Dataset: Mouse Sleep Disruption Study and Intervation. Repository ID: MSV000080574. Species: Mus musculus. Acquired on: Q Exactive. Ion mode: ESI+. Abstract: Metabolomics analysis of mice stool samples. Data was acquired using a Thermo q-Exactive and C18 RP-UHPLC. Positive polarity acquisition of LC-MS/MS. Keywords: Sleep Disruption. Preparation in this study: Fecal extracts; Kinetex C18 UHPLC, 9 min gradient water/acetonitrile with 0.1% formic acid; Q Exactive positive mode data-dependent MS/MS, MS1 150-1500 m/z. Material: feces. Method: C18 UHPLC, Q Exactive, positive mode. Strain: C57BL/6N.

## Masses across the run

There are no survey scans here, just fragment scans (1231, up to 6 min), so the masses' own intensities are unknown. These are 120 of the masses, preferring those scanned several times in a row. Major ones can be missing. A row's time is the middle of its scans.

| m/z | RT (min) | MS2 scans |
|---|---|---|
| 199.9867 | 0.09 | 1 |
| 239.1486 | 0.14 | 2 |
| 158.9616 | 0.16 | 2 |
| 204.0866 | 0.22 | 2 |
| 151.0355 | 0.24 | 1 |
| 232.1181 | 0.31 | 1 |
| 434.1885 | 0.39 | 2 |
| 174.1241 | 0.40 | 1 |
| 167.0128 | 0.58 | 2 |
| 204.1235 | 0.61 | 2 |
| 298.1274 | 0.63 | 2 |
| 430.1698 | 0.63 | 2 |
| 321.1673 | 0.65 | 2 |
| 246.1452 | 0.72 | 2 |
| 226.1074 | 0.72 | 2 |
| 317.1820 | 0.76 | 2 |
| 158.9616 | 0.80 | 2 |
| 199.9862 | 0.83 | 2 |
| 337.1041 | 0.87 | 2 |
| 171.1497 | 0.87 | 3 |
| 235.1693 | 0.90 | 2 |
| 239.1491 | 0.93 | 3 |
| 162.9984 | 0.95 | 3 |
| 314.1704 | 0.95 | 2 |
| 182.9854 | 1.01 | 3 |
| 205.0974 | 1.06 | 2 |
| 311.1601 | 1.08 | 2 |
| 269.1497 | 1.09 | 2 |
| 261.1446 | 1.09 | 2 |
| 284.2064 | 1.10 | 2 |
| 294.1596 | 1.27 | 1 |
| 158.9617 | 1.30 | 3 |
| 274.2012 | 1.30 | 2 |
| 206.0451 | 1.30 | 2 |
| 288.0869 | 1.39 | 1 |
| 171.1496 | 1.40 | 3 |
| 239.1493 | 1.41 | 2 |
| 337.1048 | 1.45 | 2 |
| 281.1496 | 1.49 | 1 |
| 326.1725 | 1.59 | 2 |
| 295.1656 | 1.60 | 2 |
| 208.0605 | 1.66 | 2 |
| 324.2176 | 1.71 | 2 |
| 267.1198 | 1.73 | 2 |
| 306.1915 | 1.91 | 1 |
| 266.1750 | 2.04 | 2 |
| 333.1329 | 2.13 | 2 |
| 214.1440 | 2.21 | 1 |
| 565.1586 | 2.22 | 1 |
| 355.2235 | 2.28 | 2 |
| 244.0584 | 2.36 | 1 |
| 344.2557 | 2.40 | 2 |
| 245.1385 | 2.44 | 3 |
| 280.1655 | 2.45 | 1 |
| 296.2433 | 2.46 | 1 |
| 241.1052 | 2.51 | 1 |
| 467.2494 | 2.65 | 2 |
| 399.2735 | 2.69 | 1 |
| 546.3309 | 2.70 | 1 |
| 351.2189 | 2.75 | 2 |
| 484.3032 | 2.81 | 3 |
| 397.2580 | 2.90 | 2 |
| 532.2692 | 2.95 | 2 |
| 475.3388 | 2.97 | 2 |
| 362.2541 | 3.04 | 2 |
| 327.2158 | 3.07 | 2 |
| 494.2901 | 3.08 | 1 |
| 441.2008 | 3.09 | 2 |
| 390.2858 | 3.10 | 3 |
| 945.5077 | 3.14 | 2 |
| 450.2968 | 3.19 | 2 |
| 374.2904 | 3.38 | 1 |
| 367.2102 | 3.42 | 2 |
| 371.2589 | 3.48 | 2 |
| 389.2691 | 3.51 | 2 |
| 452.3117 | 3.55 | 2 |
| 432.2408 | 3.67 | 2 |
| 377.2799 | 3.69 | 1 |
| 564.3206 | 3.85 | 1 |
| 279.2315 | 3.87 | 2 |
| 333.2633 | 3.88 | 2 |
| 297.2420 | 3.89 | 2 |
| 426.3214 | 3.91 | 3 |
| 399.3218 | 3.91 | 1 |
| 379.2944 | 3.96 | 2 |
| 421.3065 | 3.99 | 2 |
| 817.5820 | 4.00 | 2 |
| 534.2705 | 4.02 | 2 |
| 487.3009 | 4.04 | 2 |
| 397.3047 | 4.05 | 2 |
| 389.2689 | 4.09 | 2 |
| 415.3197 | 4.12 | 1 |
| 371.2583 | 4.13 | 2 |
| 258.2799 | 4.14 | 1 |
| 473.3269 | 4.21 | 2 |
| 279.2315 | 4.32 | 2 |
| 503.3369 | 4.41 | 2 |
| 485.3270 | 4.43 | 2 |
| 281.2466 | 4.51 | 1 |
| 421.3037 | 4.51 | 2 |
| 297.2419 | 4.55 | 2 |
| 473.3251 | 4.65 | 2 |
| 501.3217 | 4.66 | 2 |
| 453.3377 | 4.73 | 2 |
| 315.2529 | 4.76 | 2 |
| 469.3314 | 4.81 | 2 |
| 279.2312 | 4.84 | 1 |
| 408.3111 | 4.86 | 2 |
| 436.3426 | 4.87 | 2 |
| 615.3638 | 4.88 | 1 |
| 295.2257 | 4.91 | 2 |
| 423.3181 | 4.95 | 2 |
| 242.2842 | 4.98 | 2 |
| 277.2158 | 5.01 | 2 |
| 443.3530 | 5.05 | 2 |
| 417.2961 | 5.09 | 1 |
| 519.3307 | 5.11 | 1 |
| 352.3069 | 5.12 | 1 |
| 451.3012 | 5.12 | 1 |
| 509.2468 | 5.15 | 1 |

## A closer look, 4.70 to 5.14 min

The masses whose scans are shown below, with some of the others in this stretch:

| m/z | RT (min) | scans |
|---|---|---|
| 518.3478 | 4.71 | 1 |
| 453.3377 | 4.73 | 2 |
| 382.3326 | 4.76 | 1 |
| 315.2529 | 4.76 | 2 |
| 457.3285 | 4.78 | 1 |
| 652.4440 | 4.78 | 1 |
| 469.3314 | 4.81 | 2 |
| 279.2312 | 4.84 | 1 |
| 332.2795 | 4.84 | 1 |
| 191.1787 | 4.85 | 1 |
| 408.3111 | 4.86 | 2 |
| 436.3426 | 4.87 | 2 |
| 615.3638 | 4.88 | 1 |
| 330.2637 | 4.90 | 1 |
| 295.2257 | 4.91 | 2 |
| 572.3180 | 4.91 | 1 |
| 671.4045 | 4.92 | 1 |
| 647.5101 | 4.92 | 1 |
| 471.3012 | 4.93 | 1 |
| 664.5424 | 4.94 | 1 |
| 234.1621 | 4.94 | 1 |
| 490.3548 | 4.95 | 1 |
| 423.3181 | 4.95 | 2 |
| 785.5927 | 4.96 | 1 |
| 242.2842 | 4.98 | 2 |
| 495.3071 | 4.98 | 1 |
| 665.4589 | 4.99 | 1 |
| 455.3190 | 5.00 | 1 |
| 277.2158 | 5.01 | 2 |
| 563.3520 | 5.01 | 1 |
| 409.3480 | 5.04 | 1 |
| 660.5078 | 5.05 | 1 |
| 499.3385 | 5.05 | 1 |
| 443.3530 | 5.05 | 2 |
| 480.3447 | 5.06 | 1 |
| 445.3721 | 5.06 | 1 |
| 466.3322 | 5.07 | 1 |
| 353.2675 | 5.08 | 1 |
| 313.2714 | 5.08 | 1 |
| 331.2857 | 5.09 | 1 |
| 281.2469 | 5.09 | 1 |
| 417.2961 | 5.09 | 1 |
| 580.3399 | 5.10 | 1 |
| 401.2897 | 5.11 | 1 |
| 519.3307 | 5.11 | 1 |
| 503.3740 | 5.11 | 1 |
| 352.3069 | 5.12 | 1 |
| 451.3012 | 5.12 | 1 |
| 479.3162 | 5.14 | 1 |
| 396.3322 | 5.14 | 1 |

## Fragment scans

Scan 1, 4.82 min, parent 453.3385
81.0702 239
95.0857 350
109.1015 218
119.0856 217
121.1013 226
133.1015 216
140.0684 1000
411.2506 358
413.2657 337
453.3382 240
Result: Tentative composition C30H45O3+. A better scan would help confirm this. Confidence 0.85.

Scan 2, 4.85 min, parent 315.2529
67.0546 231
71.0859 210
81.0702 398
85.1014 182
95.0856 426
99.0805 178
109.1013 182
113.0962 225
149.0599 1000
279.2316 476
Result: Precursor loses 2 H2O to 279.2316. Likely formula C18H34O4 ([M+H]+, ion C18H35O4+). Confidence 0.75. Class: Fatty Acyls.

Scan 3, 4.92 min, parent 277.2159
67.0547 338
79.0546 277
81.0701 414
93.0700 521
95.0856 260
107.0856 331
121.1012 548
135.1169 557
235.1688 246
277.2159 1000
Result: The ion is C18H29O2+. Confidence 1.00. Class: Fatty Acyls.

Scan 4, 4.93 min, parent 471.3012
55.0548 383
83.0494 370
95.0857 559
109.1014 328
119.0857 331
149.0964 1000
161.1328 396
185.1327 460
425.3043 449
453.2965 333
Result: By mass alone: 161.1328 C12H17+, 149.0964 C10H13O+, 95.0857 C7H11+, 83.0494 C5H7O+, 55.0548 C4H7+. Ranked ion formulas (unconfirmed): C31H39N2O2+, score 0.15. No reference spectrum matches.

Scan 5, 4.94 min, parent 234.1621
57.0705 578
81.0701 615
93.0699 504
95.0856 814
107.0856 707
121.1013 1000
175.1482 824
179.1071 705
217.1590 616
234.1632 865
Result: By mass alone: 121.1013 C9H13+, 107.0856 C8H11+, 95.0856 C7H11+, 81.0701 C6H9+, 57.0705 C4H9+. No confident formula. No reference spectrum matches.

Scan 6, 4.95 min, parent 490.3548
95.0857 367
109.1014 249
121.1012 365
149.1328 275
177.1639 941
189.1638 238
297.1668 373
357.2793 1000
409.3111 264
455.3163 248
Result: Likely formula C29H44O5 ([M+NH4]+, ion C29H48NO5+). Confidence 0.97.

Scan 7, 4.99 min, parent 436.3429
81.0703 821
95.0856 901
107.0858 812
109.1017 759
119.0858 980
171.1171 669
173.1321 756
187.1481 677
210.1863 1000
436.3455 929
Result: Tentative composition C26H46NO4+. Confidence 0.69.

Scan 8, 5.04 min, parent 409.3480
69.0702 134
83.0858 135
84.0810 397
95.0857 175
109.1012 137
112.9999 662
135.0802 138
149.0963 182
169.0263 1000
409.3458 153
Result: By mass alone: 109.1012 C8H13+, 95.0857 C7H11+, 84.0810 C5H10N+, 83.0858 C6H11+, 69.0702 C5H9+. Possible markers: 84.0810 (lysine or pipecolate immonium). No confident formula. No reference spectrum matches.

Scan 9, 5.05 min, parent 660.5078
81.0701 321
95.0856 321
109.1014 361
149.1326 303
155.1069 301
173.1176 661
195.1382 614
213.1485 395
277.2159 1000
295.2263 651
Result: By mass alone: 149.1326 C11H17+, 109.1014 C8H13+, 95.0856 C7H11+, 81.0701 C6H9+. Ranked ion formulas (unconfirmed): C36H70NO9+, score 0.18. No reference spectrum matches.

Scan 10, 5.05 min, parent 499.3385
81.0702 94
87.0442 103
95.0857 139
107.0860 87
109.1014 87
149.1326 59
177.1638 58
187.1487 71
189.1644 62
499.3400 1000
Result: By mass alone: 109.1014 C8H13+, 107.0860 C8H11+, 95.0857 C7H11+, 87.0442 C4H7O2+, 81.0702 C6H9+. Ranked ion formulas (unconfirmed): C26H47N2O7+, score 0.32. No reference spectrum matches.

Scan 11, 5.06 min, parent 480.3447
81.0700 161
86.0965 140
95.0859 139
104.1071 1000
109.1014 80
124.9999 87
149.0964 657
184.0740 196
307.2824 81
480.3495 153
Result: Likely the lipid LPC O-16:1 (C24H50NO6P, [M+H]+). Confidence 0.73.

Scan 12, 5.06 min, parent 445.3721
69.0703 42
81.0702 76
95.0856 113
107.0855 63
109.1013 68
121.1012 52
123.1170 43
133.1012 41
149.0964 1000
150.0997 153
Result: By mass alone: 121.1012 C9H13+, 109.1013 C8H13+, 107.0855 C8H11+, 95.0856 C7H11+, 81.0702 C6H9+. Ranked ion formulas (unconfirmed): C26H53O3S+, score 0.21. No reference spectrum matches.

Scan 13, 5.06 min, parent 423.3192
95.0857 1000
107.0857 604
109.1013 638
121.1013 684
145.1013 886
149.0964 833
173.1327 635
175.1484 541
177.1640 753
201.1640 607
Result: Tentative composition C24H43N2O4+. A better scan would help confirm this. Confidence 0.53.

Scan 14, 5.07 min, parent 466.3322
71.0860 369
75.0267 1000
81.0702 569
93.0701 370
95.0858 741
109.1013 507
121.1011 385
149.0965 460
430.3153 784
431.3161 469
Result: Tentative composition C23H49NO6P+. A better scan would help confirm this. Confidence 0.81.

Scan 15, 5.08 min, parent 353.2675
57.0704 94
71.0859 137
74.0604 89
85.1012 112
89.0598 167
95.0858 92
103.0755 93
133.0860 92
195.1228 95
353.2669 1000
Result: Tentative composition C19H38NaO4+. A better scan would help confirm this. Confidence 0.75.

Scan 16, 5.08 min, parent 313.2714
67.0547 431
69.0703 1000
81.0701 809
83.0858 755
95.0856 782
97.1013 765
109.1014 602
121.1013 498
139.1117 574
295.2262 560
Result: A weak lead: FA 18:1;O methyl ester, C19H36O3, [M+H]+. Confidence 0.82.

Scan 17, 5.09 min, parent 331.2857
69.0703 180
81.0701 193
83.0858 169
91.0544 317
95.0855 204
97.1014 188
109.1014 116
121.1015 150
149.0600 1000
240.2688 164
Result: Likely formula C19H38O4 ([M+H]+, ion C19H39O4+). Confidence 0.97. Class: Fatty Acyls.
Chance of each structure for C19H38O4 [M+H]+:
methyl 9,18-dihydroxyoctadecanoate, COC(=O)CCCCCCCC(O)CCCCCCCCCO: 14%
methyl 10,18-dihydroxyoctadecanoate, COC(=O)CCCCCCCCC(O)CCCCCCCCO: 13%
methyl 9,10-dihydroxyoctadecanoate, CCCCCCCCC(O)C(O)CCCCCCCC(=O)OC: 4%
not listed: 69%

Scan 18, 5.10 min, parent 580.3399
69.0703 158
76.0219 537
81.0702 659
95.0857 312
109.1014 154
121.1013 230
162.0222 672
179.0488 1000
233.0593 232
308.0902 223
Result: Tentative composition C30H50N3O6S+. Confidence 0.89. Class: Carboxylic acids and derivatives.

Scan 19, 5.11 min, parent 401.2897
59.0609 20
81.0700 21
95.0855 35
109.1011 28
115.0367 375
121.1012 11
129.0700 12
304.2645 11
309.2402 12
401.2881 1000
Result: Likely formula C20H42O6 ([M+Na]+, ion C20H42NaO6+). Confidence 0.72.

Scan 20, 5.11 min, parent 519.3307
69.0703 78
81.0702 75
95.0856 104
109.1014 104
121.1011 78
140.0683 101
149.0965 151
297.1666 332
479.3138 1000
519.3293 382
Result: By mass alone: 149.0965 C10H13O+, 121.1011 C9H13+, 109.1014 C8H13+, 95.0856 C7H11+, 69.0703 C5H9+. No confident formula. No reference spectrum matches.

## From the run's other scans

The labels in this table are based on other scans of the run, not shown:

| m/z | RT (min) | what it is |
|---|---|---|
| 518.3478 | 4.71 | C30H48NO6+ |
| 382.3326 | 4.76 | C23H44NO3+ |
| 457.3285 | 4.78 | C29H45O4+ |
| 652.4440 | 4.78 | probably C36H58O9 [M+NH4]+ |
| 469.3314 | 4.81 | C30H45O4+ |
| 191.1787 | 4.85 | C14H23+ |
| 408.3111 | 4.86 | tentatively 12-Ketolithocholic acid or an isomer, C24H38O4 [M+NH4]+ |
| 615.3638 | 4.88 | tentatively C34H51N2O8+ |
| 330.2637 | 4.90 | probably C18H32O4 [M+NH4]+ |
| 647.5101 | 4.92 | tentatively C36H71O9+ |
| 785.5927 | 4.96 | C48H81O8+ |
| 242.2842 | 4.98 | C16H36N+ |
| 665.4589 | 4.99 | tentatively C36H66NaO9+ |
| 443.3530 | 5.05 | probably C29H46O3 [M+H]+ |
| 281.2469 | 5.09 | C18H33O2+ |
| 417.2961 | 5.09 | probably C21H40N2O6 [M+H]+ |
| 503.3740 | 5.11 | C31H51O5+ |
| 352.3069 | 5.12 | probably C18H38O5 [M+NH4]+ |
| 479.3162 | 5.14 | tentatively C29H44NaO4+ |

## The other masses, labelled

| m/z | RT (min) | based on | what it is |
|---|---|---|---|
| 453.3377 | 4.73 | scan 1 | tentatively C30H45O3+ |
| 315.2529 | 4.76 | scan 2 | probably C18H34O4 [M+H]+ |
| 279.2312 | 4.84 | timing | probably [M+H-2H2O]+ of the molecule that gives 315.2529 (C18H34O4) |
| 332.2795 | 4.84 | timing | probably [M+NH4]+ of the molecule that gives 315.2529 (C18H34O4) |
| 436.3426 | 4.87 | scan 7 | tentatively C26H46NO4+ |
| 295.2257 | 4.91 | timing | probably [M+H-H2O]+ of the molecule that gives 330.2637 (C18H32O4) |
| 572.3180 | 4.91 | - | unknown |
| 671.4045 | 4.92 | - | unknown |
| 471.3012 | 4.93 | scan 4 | unknown |
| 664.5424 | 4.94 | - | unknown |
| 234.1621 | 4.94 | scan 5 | unknown |
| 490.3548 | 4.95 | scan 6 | probably C29H44O5 [M+NH4]+ |
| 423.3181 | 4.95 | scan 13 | tentatively C24H43N2O4+ |
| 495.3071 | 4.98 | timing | probably [M+Na]+ of the molecule that gives 490.3548 (C29H44O5) |
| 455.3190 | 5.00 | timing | probably [M+H-H2O]+ of the molecule that gives 490.3548 (C29H44O5) |
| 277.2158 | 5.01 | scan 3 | C18H29O2+ |
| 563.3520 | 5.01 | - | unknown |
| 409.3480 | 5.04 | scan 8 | unknown |
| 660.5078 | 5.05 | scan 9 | unknown |
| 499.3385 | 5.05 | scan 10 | unknown |
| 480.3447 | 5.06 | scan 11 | likely LPC O-16:1, C24H50NO6P [M+H]+ |
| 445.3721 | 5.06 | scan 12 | unknown |
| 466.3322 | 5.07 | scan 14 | tentatively C23H49NO6P+ |
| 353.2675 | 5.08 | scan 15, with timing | probably [M+Na]+ of the molecule that gives 331.2857 (C19H38O4) |
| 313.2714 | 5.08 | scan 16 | tentatively FA 18:1;O methyl ester, C19H36O3 [M+H]+ |
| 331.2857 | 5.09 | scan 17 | probably C19H38O4 [M+H]+ |
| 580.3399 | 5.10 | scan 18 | tentatively C30H50N3O6S+ |
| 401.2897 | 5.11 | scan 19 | probably C20H42O6 [M+Na]+ |
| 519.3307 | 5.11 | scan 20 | unknown |
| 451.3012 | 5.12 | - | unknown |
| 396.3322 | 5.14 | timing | probably [M+NH4]+ of the molecule that gives 401.2897 (C20H42O6) |

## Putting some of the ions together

- At 4.76 min, 3 masses probably come from one molecule, C18H34O4: 315.2529 [M+H]+, 332.2795 [M+NH4]+ and 279.2312 [M+H-2H2O]+.
- At 4.90 min, 2 masses probably come from one molecule, C18H32O4: 330.2637 [M+NH4]+ and 295.2257 [M+H-H2O]+.
- At 4.95 min, 3 masses probably come from one molecule, C29H44O5: 490.3548 [M+NH4]+, 495.3071 [M+Na]+ and 455.3190 [M+H-H2O]+.
- At 5.09 min, 2 masses probably come from one molecule, C19H38O4: 331.2857 [M+H]+ and 353.2675 [M+Na]+.
- At 5.11 min, 2 masses probably come from one molecule, C20H42O6: 401.2897 [M+Na]+ and 396.3322 [M+NH4]+.